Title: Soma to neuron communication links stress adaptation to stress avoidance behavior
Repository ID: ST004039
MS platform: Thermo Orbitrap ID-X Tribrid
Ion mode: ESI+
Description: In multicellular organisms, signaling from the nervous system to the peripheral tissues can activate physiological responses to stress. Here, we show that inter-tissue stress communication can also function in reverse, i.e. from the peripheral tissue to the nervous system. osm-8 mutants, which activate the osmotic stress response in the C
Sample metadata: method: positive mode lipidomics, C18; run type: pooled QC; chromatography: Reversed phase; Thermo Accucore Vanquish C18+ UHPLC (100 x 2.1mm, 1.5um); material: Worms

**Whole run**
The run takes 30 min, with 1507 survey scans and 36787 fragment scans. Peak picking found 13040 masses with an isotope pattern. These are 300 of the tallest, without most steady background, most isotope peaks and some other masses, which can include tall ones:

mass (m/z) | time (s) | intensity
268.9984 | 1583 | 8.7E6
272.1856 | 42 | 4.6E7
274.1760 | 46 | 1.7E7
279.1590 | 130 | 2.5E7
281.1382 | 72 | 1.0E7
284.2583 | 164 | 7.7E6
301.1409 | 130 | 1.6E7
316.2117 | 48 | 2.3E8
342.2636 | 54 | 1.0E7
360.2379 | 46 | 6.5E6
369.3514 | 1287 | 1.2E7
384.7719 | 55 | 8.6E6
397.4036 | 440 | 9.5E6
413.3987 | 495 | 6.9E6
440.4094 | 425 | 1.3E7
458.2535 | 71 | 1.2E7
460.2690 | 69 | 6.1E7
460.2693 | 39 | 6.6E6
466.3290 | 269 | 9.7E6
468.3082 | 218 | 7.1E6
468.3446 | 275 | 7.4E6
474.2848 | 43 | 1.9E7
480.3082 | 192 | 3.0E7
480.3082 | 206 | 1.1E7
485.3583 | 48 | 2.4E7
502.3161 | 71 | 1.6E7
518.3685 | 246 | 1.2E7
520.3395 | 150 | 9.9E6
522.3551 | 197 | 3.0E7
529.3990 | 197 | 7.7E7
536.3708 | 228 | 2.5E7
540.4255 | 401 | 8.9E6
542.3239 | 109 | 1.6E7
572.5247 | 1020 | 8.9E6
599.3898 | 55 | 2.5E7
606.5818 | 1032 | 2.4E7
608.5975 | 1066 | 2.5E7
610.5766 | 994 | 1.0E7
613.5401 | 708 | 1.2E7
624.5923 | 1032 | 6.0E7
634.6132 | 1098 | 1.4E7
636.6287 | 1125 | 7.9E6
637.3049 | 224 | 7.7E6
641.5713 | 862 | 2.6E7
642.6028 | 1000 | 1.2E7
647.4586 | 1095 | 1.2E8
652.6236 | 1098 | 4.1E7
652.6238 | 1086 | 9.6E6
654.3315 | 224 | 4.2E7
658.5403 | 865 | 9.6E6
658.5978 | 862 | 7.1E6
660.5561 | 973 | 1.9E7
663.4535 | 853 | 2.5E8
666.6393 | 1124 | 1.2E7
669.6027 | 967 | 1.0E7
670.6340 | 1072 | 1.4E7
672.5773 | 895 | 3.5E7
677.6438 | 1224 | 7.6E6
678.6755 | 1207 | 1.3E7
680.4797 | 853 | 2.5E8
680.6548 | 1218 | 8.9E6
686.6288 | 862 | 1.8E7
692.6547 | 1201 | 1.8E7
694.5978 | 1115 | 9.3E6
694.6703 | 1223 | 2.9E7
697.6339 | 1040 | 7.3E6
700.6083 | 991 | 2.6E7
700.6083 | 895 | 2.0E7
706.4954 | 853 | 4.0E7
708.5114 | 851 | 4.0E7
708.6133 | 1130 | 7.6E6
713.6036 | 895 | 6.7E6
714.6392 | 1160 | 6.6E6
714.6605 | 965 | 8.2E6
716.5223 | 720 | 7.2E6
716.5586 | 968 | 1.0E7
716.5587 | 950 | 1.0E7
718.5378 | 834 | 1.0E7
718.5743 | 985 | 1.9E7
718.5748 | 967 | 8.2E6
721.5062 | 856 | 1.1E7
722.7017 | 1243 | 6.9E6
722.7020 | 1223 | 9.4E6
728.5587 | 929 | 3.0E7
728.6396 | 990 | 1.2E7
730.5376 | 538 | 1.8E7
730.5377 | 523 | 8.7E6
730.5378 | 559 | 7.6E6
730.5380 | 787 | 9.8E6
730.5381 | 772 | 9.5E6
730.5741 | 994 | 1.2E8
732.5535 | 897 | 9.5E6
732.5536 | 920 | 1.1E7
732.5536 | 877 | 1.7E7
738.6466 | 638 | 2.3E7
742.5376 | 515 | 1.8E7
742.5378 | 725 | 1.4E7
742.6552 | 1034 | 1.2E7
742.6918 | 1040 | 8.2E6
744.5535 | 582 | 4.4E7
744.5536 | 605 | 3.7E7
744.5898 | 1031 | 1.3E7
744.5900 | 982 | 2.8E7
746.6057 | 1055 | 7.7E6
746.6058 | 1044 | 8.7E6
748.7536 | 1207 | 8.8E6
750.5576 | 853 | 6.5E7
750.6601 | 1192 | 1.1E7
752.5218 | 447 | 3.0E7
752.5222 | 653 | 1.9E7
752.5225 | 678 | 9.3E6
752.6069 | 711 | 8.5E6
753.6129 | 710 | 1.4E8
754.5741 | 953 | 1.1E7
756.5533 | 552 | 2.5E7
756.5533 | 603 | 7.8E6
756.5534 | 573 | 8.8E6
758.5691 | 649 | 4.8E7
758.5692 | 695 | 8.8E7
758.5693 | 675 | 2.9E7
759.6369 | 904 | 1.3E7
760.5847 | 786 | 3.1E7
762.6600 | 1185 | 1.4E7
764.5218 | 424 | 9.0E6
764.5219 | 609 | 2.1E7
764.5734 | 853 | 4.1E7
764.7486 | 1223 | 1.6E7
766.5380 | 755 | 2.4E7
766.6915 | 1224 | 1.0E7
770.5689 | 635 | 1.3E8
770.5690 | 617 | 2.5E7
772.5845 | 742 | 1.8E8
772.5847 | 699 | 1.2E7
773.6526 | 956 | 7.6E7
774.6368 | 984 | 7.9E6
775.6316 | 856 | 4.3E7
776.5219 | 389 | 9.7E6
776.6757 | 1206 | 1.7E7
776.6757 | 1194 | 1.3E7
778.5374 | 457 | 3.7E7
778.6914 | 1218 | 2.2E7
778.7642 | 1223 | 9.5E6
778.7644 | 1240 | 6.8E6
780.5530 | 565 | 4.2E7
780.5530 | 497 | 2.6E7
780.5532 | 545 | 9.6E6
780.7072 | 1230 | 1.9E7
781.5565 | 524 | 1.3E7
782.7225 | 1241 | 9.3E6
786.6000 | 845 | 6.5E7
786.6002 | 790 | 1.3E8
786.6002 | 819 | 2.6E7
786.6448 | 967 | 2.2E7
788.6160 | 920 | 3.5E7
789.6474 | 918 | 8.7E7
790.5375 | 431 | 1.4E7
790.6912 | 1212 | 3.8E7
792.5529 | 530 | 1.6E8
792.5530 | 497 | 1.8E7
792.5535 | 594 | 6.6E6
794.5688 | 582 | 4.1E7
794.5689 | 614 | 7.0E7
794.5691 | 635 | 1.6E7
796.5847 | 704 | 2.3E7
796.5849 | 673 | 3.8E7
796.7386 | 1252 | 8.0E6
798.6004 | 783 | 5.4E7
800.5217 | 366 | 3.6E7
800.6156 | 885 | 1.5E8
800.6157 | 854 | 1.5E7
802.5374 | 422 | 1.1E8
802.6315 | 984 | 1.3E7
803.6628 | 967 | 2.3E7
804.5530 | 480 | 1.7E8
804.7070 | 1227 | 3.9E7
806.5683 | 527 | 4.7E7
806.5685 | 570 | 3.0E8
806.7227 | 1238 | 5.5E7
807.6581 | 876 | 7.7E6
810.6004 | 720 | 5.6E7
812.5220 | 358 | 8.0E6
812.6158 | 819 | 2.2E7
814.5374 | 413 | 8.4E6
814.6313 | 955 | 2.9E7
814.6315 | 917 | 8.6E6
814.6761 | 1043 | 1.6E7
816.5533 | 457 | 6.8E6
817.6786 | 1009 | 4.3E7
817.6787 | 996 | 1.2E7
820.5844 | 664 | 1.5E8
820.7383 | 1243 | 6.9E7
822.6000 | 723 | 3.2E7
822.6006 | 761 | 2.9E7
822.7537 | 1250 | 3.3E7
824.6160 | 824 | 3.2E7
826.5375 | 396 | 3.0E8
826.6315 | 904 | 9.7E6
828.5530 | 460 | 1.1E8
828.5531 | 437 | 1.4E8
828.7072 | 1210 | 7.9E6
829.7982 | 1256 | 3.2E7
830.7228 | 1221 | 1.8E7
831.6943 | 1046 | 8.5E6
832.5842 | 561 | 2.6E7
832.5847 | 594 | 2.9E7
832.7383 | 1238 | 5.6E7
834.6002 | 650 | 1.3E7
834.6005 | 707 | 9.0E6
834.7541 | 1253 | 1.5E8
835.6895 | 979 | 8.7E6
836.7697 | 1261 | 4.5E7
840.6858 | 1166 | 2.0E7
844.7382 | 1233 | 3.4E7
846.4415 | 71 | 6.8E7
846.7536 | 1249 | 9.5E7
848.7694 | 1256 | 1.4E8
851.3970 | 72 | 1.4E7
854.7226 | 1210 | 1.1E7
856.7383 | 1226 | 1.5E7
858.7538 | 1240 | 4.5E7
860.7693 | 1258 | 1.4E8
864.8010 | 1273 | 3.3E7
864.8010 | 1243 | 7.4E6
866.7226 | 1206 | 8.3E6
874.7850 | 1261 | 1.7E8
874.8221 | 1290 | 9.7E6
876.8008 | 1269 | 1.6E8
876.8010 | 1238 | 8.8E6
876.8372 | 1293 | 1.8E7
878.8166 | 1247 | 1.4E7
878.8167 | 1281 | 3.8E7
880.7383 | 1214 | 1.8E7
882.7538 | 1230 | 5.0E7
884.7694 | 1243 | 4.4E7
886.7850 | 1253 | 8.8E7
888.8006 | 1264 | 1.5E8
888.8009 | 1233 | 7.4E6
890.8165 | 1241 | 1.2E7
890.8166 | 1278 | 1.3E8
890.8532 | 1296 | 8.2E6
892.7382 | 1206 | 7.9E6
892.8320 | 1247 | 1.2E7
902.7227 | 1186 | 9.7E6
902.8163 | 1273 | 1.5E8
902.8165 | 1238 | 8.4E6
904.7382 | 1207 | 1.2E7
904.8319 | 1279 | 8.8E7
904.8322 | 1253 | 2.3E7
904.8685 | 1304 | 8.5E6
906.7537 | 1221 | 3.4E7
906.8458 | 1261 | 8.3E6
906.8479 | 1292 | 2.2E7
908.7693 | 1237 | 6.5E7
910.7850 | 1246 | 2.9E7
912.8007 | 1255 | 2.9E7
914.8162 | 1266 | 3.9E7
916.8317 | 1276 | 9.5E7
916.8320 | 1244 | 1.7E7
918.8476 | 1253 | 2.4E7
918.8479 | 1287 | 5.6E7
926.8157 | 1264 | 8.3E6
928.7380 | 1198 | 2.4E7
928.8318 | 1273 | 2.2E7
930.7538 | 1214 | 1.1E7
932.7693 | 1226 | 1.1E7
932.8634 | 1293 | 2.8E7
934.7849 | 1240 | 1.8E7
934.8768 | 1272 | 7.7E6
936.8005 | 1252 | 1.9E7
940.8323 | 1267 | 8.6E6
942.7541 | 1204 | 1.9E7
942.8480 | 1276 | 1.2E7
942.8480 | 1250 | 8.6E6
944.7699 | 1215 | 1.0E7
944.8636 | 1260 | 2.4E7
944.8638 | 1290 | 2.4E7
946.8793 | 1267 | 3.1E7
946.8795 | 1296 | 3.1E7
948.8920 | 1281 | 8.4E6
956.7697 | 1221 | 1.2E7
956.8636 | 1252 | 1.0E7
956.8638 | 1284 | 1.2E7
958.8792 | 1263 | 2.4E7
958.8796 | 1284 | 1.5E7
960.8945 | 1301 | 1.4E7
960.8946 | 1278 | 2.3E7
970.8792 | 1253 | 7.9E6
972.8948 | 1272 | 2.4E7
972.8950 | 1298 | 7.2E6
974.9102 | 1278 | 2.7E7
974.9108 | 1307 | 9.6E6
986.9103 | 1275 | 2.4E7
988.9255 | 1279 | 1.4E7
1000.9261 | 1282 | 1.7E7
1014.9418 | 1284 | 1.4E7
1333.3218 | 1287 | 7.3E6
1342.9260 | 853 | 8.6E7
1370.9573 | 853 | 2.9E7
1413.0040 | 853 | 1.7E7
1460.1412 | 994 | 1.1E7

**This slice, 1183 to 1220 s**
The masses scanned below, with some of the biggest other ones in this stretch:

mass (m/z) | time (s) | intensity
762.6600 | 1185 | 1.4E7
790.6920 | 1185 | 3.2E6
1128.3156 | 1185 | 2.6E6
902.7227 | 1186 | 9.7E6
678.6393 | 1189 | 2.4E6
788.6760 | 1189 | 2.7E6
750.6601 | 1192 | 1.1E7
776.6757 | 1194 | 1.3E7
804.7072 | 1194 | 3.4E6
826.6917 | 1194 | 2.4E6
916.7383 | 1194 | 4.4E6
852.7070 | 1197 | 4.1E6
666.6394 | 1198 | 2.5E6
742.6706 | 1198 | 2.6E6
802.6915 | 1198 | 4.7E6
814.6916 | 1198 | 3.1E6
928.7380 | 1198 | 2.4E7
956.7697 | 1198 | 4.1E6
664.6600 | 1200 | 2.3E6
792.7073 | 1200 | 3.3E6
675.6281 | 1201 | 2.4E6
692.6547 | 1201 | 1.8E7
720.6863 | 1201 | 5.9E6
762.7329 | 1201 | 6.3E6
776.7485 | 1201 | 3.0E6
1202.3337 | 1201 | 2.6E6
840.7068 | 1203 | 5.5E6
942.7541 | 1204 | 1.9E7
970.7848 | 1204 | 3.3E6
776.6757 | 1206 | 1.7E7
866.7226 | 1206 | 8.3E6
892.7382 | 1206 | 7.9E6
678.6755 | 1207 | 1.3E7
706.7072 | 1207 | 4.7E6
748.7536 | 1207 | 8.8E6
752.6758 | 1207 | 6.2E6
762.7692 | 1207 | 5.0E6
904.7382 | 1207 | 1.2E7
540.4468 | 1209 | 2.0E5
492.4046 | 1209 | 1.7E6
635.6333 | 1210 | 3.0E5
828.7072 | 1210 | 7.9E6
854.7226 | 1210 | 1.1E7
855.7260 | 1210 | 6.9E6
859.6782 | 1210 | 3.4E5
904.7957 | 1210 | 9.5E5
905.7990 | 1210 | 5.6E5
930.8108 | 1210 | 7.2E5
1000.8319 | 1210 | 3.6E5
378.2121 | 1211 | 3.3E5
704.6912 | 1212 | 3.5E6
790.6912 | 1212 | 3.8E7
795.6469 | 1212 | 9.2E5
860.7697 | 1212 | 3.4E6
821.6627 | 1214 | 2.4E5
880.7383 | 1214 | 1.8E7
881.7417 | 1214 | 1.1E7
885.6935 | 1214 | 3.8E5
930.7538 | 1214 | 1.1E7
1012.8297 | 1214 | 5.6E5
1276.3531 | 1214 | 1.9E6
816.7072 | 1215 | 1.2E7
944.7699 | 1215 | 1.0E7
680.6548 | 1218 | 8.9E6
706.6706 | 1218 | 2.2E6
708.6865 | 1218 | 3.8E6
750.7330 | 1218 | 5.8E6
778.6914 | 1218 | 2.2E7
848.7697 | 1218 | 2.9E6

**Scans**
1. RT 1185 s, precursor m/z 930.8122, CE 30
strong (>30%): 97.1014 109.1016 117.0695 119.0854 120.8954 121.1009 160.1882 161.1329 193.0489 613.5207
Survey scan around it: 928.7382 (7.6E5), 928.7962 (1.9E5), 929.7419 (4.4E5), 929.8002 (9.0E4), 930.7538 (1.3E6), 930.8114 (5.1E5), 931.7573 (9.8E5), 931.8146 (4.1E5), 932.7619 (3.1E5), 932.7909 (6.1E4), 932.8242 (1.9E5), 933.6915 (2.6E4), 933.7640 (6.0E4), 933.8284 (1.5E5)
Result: Ion formula probably C58H108NO7+. Estimated probability 0.52. The spectrum may be mixed.
Candidates for C58H104O7 [M+NH4]+, with the chance of each: CCCCCCCCCCCCCCCCCCCCCCCC(=O)OCC1OC(OC2CCC3(C)C(=CCC4C3CCC3(C)C(C(C)CCC(C)C(C)C)CCC43)C2)C(O)C(O)C1O: 0.09; CCCCCCCCCCCCCCCCCCCCCCC(=O)OCC1OC(OC2CCC3(C)C(=CCC4C3CCC3(C)C(C(C)CCC(CC)C(C)C)CCC43)C2)C(O)C(O)C1O: 0.04; not listed: 0.87
Annotated peaks: 97.1014 C7H13+; 109.1016 C8H13+; 117.0695 C9H9+; 119.0854 C9H11+; 121.1009 C9H13+; 161.1329 C12H17+; 193.0489 C10H9O4+

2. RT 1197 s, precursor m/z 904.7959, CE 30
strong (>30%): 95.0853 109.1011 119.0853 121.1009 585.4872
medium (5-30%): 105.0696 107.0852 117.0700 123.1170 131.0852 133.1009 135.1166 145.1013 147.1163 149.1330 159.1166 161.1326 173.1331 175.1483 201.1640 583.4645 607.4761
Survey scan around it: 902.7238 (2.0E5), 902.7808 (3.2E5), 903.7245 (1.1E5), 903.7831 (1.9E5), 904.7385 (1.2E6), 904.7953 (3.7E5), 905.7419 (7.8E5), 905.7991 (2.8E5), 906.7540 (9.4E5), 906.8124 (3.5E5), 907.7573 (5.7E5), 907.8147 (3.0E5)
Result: Low-mass fragments fit 161.1326 C12H17+, 159.1166 C12H15+, 147.1163 C11H15+, 145.1013 C11H13+, 135.1166 C10H15+, 133.1009 C10H13+, 131.0852 C10H11+, 123.1170 C9H15+, 121.1009 C9H13+, 119.0853 C9H11+, 117.0700 C9H9+, 109.1011 C8H13+, 107.0852 C8H11+, 105.0696 C8H9+, 95.0853 C7H11+. The spectrum may be mixed.

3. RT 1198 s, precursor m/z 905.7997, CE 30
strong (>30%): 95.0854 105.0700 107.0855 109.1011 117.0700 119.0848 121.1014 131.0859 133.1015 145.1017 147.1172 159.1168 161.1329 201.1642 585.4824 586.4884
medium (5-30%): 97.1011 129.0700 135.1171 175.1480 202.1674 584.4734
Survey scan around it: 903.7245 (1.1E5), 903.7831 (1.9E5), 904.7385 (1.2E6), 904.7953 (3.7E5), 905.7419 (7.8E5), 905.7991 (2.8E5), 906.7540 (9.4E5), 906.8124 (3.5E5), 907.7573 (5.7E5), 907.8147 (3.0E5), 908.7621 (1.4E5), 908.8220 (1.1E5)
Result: Low-mass fragments fit 159.1168 C12H15+, 129.0700 C10H9+, 119.0848 C9H11+, 117.0700 C9H9+, 109.1011 C8H13+, 107.0855 C8H11+, 105.0700 C8H9+, 97.1011 C7H13+, 95.0854 C7H11+. The spectrum may be mixed.

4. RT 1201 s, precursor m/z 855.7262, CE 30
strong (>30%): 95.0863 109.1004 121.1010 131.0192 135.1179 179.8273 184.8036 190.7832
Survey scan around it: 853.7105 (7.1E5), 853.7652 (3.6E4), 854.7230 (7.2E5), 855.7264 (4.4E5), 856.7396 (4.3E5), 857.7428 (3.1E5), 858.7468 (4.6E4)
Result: Ion formula probably C54H96NO6+. What was isolated is the M+1 isotope of that ion.

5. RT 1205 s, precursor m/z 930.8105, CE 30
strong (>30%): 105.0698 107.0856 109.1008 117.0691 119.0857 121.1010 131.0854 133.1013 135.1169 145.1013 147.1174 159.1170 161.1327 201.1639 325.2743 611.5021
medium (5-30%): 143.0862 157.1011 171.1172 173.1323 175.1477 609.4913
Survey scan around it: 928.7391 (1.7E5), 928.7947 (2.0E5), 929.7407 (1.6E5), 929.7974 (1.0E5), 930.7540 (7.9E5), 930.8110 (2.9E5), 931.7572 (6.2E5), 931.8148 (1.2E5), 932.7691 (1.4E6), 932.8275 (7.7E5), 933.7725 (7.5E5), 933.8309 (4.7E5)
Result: Low-mass fragments fit 173.1323 C13H17+, 159.1170 C12H15+, 157.1011 C12H13+, 145.1013 C11H13+, 135.1169 C10H15+, 133.1013 C10H13+, 131.0854 C10H11+, 121.1010 C9H13+, 119.0857 C9H11+, 109.1008 C8H13+, 107.0856 C8H11+, 105.0698 C8H9+. The spectrum may be mixed.

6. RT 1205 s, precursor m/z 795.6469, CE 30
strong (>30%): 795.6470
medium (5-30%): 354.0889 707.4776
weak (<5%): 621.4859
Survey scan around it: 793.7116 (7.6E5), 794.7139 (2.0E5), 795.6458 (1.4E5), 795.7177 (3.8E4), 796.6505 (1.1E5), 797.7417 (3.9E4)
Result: The ion is C49H88NaO6+. This scan alone may not settle the call.

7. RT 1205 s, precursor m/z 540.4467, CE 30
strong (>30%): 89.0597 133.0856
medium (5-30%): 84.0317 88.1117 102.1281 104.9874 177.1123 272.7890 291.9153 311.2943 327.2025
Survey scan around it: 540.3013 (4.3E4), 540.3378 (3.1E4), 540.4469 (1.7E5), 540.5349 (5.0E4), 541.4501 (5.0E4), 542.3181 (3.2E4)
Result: Ion formula probably C28H62NO8+. Estimated probability 0.69.

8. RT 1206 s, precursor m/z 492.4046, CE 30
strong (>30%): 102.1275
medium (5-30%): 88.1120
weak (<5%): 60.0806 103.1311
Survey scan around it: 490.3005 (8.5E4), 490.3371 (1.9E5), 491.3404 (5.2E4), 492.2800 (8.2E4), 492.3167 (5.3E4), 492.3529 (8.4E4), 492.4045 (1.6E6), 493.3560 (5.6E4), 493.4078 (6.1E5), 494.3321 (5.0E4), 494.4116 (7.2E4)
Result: Ion formula probably C30H54NO4+. Estimated probability 0.65.
Annotated peaks: 88.1120 C5H14N+; 102.1275 C6H16N+

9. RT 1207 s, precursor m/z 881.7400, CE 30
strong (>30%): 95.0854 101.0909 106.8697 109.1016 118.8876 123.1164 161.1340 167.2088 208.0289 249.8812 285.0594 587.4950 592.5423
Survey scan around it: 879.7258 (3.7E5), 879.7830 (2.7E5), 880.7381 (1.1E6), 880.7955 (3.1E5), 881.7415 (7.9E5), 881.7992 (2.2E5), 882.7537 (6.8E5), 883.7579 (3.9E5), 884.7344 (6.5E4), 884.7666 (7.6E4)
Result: Ion formula probably C56H98NO6+. What was isolated is the M+1 isotope of that ion.

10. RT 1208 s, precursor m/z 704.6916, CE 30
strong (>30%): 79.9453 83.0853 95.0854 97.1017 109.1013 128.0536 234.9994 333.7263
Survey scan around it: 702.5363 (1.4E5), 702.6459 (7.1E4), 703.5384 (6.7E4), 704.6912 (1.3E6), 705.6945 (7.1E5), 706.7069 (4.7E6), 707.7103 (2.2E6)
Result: Ion formula probably C46H90NO3+. This scan alone may not settle the call. Estimated probability 0.74.
Annotated peaks: 83.0853 C6H11+; 95.0854 C7H11+; 97.1017 C7H13+; 109.1013 C8H13+

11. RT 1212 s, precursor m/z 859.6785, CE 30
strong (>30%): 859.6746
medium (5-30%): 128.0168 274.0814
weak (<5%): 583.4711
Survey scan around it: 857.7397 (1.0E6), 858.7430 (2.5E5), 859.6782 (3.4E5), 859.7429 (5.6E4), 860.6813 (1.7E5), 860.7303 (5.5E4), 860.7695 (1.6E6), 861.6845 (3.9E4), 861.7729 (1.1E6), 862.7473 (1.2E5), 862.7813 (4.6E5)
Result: Ion formula probably C54H92NaO6+.
Annotated peaks: 274.0814 C13H15NaO5+•; 583.4711 C38H63O4+; 859.6746 precursor

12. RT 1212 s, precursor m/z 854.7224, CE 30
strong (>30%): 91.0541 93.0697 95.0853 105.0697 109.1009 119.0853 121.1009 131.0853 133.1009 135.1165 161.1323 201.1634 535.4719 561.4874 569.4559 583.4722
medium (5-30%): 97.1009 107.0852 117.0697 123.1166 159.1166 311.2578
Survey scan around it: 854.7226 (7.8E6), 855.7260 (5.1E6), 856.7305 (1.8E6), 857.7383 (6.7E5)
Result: triacylglycerol; TG 51:6; C54H92O6; [M+NH4]+.
Annotated peaks: 91.0541 C7H7+; 93.0697 C7H9+; 95.0853 C7H11+; 97.1009 C7H13+; 105.0697 C8H9+; 107.0852 C8H11+; 109.1009 C8H13+; 117.0697 C9H9+; 119.0853 C9H11+; 121.1009 C9H13+; 123.1166 C9H15+; 131.0853 C10H11+; 133.1009 C10H13+; 135.1165 C10H15+; 159.1166 C12H15+; 161.1323 C12H17+; 201.1634 C15H21+; 311.2578 C19H35O3+; 535.4719 C34H63O4+; 561.4874 C36H65O4+; 569.4559 C37H61O4+; 583.4722 C38H63O4+

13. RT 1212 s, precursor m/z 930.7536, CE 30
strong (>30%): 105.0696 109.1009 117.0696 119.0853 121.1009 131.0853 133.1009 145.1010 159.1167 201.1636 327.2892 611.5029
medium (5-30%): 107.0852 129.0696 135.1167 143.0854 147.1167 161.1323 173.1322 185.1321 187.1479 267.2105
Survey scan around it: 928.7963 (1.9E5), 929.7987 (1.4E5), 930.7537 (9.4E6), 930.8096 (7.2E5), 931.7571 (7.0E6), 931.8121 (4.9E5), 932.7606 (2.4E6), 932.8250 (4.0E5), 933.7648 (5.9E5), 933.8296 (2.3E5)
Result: Lipid: TG 57:10 (C60H96O6, [M+NH4]+).
Annotated peaks: 105.0696 C8H9+; 107.0852 C8H11+; 109.1009 C8H13+; 117.0696 C9H9+; 119.0853 C9H11+; 121.1009 C9H13+; 129.0696 C10H9+; 131.0853 C10H11+; 133.1009 C10H13+; 135.1167 C10H15+; 143.0854 C11H11+; 145.1010 C11H13+; 147.1167 C11H15+; 159.1167 C12H15+; 161.1323 C12H17+; 173.1322 C13H17+; 185.1321 C14H17+; 187.1479 C14H19+; 201.1636 C15H21+; 267.2105 C20H27+; 327.2892 C20H39O3+; 611.5029 C40H67O4+

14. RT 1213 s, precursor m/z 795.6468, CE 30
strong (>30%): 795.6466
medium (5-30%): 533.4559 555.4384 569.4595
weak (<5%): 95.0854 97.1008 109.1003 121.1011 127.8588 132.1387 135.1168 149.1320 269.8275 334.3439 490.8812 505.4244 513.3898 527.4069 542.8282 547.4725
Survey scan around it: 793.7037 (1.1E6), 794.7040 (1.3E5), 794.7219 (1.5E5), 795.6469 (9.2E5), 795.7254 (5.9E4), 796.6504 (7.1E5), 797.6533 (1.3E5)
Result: Likely formula C49H88O6 ([M+Na]+, ion C49H88NaO6+). Estimated probability 0.97. Class: Glycerolipids.
Annotated peaks: 95.0854 C7H11+; 97.1008 C7H13+; 109.1003 C8H13+; 121.1011 C9H13+; 135.1168 C10H15+; 149.1320 C11H17+; 505.4244 C32H57O4+; 513.3898 C31H54NaO4+; 527.4069 C32H56NaO4+; 533.4559 C34H61O4+; 547.4725 C35H63O4+; 795.6466 precursor

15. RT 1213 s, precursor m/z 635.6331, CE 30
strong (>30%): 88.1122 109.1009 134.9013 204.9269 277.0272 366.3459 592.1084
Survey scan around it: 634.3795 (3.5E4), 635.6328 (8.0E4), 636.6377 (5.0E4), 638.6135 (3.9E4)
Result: Ion formula probably C42H83O3+. Another ion of the same compound would help confirm this. Much of the strong signal is not assigned to this ion.

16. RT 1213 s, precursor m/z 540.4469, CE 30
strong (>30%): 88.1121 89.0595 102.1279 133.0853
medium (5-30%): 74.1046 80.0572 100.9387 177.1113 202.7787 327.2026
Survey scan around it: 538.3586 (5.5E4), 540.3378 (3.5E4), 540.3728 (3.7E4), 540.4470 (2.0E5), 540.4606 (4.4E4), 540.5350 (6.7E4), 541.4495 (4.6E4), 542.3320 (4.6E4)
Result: The ion is C28H62NO8+. Estimated probability 0.99.

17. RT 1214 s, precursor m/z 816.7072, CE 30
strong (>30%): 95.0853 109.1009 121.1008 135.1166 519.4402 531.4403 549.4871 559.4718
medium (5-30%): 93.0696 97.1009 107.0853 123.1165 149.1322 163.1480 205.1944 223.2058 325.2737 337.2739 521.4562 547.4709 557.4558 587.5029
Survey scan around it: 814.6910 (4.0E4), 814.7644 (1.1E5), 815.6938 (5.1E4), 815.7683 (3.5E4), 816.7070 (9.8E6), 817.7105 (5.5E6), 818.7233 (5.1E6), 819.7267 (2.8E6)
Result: [M+NH4]+ of TG 48:4, C51H90O6 (rule-based lipid annotation).
Annotated peaks: 93.0696 C7H9+; 95.0853 C7H11+; 97.1009 C7H13+; 107.0853 C8H11+; 109.1009 C8H13+; 121.1008 C9H13+; 123.1165 C9H15+; 135.1166 C10H15+; 149.1322 C11H17+; 163.1480 C12H19+; 205.1944 C15H25+; 223.2058 C15H27O+; 325.2737 C20H37O3+; 337.2739 C21H37O3+; 519.4402 C33H59O4+; 521.4562 C33H61O4+; 531.4403 C34H59O4+; 547.4709 C35H63O4+; 549.4871 C35H65O4+; 557.4558 C36H61O4+; 559.4718 C36H63O4+; 587.5029 C38H67O4+

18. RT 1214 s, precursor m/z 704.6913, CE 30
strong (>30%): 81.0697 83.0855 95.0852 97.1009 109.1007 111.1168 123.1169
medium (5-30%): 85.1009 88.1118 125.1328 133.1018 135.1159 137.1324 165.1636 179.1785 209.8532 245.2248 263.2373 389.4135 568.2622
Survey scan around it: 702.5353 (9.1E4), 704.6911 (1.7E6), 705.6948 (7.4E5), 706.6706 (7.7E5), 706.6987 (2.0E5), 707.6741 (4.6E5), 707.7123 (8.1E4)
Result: The ion is C46H90NO3+. Estimated probability 0.96.
Annotated peaks: 81.0697 C6H9+; 83.0855 C6H11+; 85.1009 C6H13+; 95.0852 C7H11+; 97.1009 C7H13+; 109.1007 C8H13+; 111.1168 C8H15+; 123.1169 C9H15+; 125.1328 C9H17+; 133.1018 C10H13+; 135.1159 C10H15+; 137.1324 C10H17+; 165.1636 C12H21+; 179.1785 C13H23+; 263.2373 C18H31O+; 389.4135 C28H53+

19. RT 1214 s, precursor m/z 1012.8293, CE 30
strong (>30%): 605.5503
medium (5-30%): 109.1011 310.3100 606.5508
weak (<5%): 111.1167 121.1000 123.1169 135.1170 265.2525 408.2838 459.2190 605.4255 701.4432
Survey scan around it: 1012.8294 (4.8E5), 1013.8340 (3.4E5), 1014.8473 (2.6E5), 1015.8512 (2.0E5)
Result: Likely formula C59H114NO9P ([M+H]+, ion C59H115NO9P+). Estimated probability 0.95.
Candidates for C59H114NO9P [M+H]+, with the chance of each: CCCCCCCCC=CCCCCCCCC(=O)OC(COC(=O)CCCCCCCCCCCCCCCCC)COP(=O)(O)OCCNC(=O)CCCCCCCCCCCCCCCCC: 0.45; CCCCCCCCC=CCCCCCCCCCCCCCCCC(=O)OC(COC(=O)CCCCCCCCC)COP(=O)(O)OCCNC(=O)CCCCCCCCCCCCCCCCC: 0.03; not listed: 0.52
Annotated peaks: 109.1011 C8H13+; 310.3100 C20H40NO+; 605.5503 C39H73O4+

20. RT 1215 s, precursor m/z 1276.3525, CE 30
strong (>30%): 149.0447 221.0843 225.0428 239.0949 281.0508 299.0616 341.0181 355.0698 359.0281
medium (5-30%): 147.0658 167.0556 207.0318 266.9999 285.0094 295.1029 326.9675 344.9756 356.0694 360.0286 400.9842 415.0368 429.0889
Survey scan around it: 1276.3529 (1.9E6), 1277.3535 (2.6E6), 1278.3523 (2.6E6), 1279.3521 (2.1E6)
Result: Low-mass fragments fit 167.0556 C6H7N4O2+, 147.0658 C7H7N4+.

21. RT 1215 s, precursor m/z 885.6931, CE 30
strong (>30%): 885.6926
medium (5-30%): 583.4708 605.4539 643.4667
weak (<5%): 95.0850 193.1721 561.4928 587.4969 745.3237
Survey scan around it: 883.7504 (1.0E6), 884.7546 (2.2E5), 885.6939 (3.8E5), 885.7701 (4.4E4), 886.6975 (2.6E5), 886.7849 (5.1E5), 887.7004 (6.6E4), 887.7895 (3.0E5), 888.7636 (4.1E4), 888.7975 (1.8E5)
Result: Likely formula C56H94O6 ([M+Na]+, ion C56H94NaO6+). Estimated probability 0.95. Class: Glycerolipids.
Annotated peaks: 95.0850 C7H11+; 583.4708 C38H63O4+; 643.4667 C41H64NaO4+; 885.6926 precursor

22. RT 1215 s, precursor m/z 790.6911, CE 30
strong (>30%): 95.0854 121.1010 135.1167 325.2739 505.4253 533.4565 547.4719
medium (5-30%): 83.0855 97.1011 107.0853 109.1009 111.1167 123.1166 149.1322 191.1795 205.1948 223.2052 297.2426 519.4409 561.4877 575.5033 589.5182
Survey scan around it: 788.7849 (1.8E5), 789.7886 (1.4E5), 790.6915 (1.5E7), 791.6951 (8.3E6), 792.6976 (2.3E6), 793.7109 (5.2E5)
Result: Elutes with scan 14, and the two masses fit one molecule, C49H88O6, as [M+Na]+ there and [M+NH4]+ here. triacylglycerol; TG 46:3; C49H88O6; [M+NH4]+.
Annotated peaks: 83.0855 C6H11+; 95.0854 C7H11+; 97.1011 C7H13+; 107.0853 C8H11+; 109.1009 C8H13+; 111.1167 C8H15+; 121.1010 C9H13+; 123.1166 C9H15+; 135.1167 C10H15+; 149.1322 C11H17+; 191.1795 C14H23+; 205.1948 C15H25+; 223.2052 C15H27O+; 297.2426 C18H33O3+; 325.2739 C20H37O3+; 505.4253 C32H57O4+; 519.4409 C33H59O4+; 533.4565 C34H61O4+; 547.4719 C35H63O4+; 561.4877 C36H65O4+; 575.5033 C37H67O4+; 589.5182 C38H69O4+

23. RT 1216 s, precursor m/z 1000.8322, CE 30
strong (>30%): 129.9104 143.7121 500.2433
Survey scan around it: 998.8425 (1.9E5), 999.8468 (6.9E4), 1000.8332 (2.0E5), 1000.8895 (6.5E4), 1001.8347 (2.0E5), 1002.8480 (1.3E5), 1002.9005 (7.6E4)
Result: Ion formula probably C65H110NO6+. This scan alone may not settle the call. Much of the strong signal is not assigned to this ion.

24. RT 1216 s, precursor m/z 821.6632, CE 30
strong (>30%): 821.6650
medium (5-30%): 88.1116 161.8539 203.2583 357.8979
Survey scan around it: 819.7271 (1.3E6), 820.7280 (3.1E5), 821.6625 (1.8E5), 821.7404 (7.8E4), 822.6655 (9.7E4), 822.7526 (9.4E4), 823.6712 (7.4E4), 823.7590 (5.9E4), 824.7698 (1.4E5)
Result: Elutes with scan 17, and the two masses fit one molecule, C51H90O6, as [M+NH4]+ there and [M+Na]+ here. The ion is then C51H90NaO6+.

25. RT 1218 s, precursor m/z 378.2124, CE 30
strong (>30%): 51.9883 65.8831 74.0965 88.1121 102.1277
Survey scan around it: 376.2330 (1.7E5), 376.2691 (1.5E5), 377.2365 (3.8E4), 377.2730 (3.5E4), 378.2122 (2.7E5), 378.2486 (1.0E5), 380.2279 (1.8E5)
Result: Ion formula probably C17H32NO8+. The call may need more than this one scan. Estimated probability 0.75.

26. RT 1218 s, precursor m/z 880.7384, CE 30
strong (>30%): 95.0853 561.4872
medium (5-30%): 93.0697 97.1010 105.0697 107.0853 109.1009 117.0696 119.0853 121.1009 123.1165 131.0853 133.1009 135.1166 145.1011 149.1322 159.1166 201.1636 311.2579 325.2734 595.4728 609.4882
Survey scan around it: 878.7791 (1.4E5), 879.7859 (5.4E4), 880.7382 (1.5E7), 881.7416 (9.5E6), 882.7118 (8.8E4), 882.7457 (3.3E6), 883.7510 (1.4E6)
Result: Appears at about the same time as scan 21, and the two masses fit one molecule, C56H94O6, as [M+Na]+ there and [M+NH4]+ here. Level 3: TG 53:7 | C56H94O6 | [M+NH4]+.
Annotated peaks: 93.0697 C7H9+; 95.0853 C7H11+; 97.1010 C7H13+; 105.0697 C8H9+; 107.0853 C8H11+; 109.1009 C8H13+; 117.0696 C9H9+; 119.0853 C9H11+; 121.1009 C9H13+; 123.1165 C9H15+; 131.0853 C10H11+; 133.1009 C10H13+; 135.1166 C10H15+; 145.1011 C11H13+; 149.1322 C11H17+; 159.1166 C12H15+; 201.1636 C15H21+; 311.2579 C19H35O3+; 325.2734 C20H37O3+; 561.4872 C36H65O4+; 609.4882 C40H65O4+

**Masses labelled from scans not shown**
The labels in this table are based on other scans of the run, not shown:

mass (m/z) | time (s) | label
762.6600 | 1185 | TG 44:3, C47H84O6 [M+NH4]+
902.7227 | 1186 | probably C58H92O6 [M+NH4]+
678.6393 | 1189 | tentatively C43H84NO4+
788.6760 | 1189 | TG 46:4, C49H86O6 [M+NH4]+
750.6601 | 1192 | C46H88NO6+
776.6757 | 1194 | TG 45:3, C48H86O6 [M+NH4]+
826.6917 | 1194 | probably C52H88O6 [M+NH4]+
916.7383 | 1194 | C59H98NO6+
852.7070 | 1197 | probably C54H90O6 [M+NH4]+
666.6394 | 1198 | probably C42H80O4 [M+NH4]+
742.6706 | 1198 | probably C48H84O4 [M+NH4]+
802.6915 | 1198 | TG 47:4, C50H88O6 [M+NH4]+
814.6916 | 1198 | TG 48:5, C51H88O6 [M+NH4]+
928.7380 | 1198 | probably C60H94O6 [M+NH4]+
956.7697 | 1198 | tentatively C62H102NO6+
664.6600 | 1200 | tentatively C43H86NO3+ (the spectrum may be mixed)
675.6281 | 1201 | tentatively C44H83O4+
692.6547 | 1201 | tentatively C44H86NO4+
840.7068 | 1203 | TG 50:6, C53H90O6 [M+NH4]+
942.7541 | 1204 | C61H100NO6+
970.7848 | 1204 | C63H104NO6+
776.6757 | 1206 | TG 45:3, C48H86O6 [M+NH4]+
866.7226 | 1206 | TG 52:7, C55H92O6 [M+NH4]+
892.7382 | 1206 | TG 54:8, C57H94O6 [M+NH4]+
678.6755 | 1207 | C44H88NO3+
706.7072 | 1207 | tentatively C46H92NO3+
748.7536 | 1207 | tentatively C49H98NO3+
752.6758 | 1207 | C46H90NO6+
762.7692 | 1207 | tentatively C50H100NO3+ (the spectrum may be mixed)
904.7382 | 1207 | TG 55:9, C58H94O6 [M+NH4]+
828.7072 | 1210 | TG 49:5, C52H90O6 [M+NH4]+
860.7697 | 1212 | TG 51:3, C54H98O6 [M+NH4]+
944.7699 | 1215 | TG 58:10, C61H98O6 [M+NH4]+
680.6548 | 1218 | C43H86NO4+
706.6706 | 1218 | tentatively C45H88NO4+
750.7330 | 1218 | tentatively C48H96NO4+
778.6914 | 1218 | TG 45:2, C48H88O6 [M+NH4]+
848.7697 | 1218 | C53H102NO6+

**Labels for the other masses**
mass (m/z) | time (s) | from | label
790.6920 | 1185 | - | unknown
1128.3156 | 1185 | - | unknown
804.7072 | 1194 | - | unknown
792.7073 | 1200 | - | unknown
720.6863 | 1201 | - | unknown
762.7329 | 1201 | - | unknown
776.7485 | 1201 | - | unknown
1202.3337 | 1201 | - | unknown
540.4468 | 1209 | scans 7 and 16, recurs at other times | tentatively C28H62NO8+ (perhaps background, or a peak's tail)
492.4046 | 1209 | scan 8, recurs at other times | tentatively C30H54NO4+ (perhaps background, or a peak's tail)
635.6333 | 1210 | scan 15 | tentatively C42H83O3+ (the spectrum may be mixed)
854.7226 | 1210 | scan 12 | TG 51:6, C54H92O6 [M+NH4]+
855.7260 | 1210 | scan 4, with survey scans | probably an isotope peak of 854.7226
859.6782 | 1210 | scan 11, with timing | probably [M+Na]+ of the molecule that gives 854.7226 (TG 51:6)
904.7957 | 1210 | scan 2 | unknown
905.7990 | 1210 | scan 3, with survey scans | probably an isotope peak of 904.7957
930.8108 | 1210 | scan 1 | tentatively C58H108NO7+ (the spectrum may be mixed)
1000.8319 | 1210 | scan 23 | tentatively C65H110NO6+ (the spectrum may be mixed)
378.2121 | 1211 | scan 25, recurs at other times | tentatively C17H32NO8+ (perhaps background, or a peak's tail)
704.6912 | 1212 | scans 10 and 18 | tentatively C46H90NO3+
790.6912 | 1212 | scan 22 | TG 46:3, C49H88O6 [M+NH4]+
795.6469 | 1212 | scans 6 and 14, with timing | probably [M+Na]+ of the molecule that gives 790.6912 (TG 46:3)
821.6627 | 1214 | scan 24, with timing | probably [M+Na]+ of the molecule that gives 816.7072 (TG 48:4)
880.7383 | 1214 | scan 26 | TG 53:7, C56H94O6 [M+NH4]+
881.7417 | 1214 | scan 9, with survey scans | probably an isotope peak of 880.7383
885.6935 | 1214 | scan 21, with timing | probably [M+Na]+ of the molecule that gives 880.7383 (TG 53:7)
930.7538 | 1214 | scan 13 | TG 57:10, C60H96O6 [M+NH4]+
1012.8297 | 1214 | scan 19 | probably C59H114NO9P [M+H]+
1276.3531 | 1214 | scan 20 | unknown
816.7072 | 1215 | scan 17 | TG 48:4, C51H90O6 [M+NH4]+
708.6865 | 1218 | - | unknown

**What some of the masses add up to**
- At 1210 s, 2 masses probably come from one molecule, TG 51:6 (C54H92O6): 854.7226 [M+NH4]+ and 859.6782 [M+Na]+.
- At 1212 s, 2 masses probably come from one molecule, TG 46:3 (C49H88O6): 790.6912 [M+NH4]+ and 795.6469 [M+Na]+.
- At 1214 s, 2 masses probably come from one molecule, TG 53:7 (C56H94O6): 880.7383 [M+NH4]+ and 885.6935 [M+Na]+.
- At 1215 s, 2 masses probably come from one molecule, TG 48:4 (C51H90O6): 816.7072 [M+NH4]+ and 821.6627 [M+Na]+.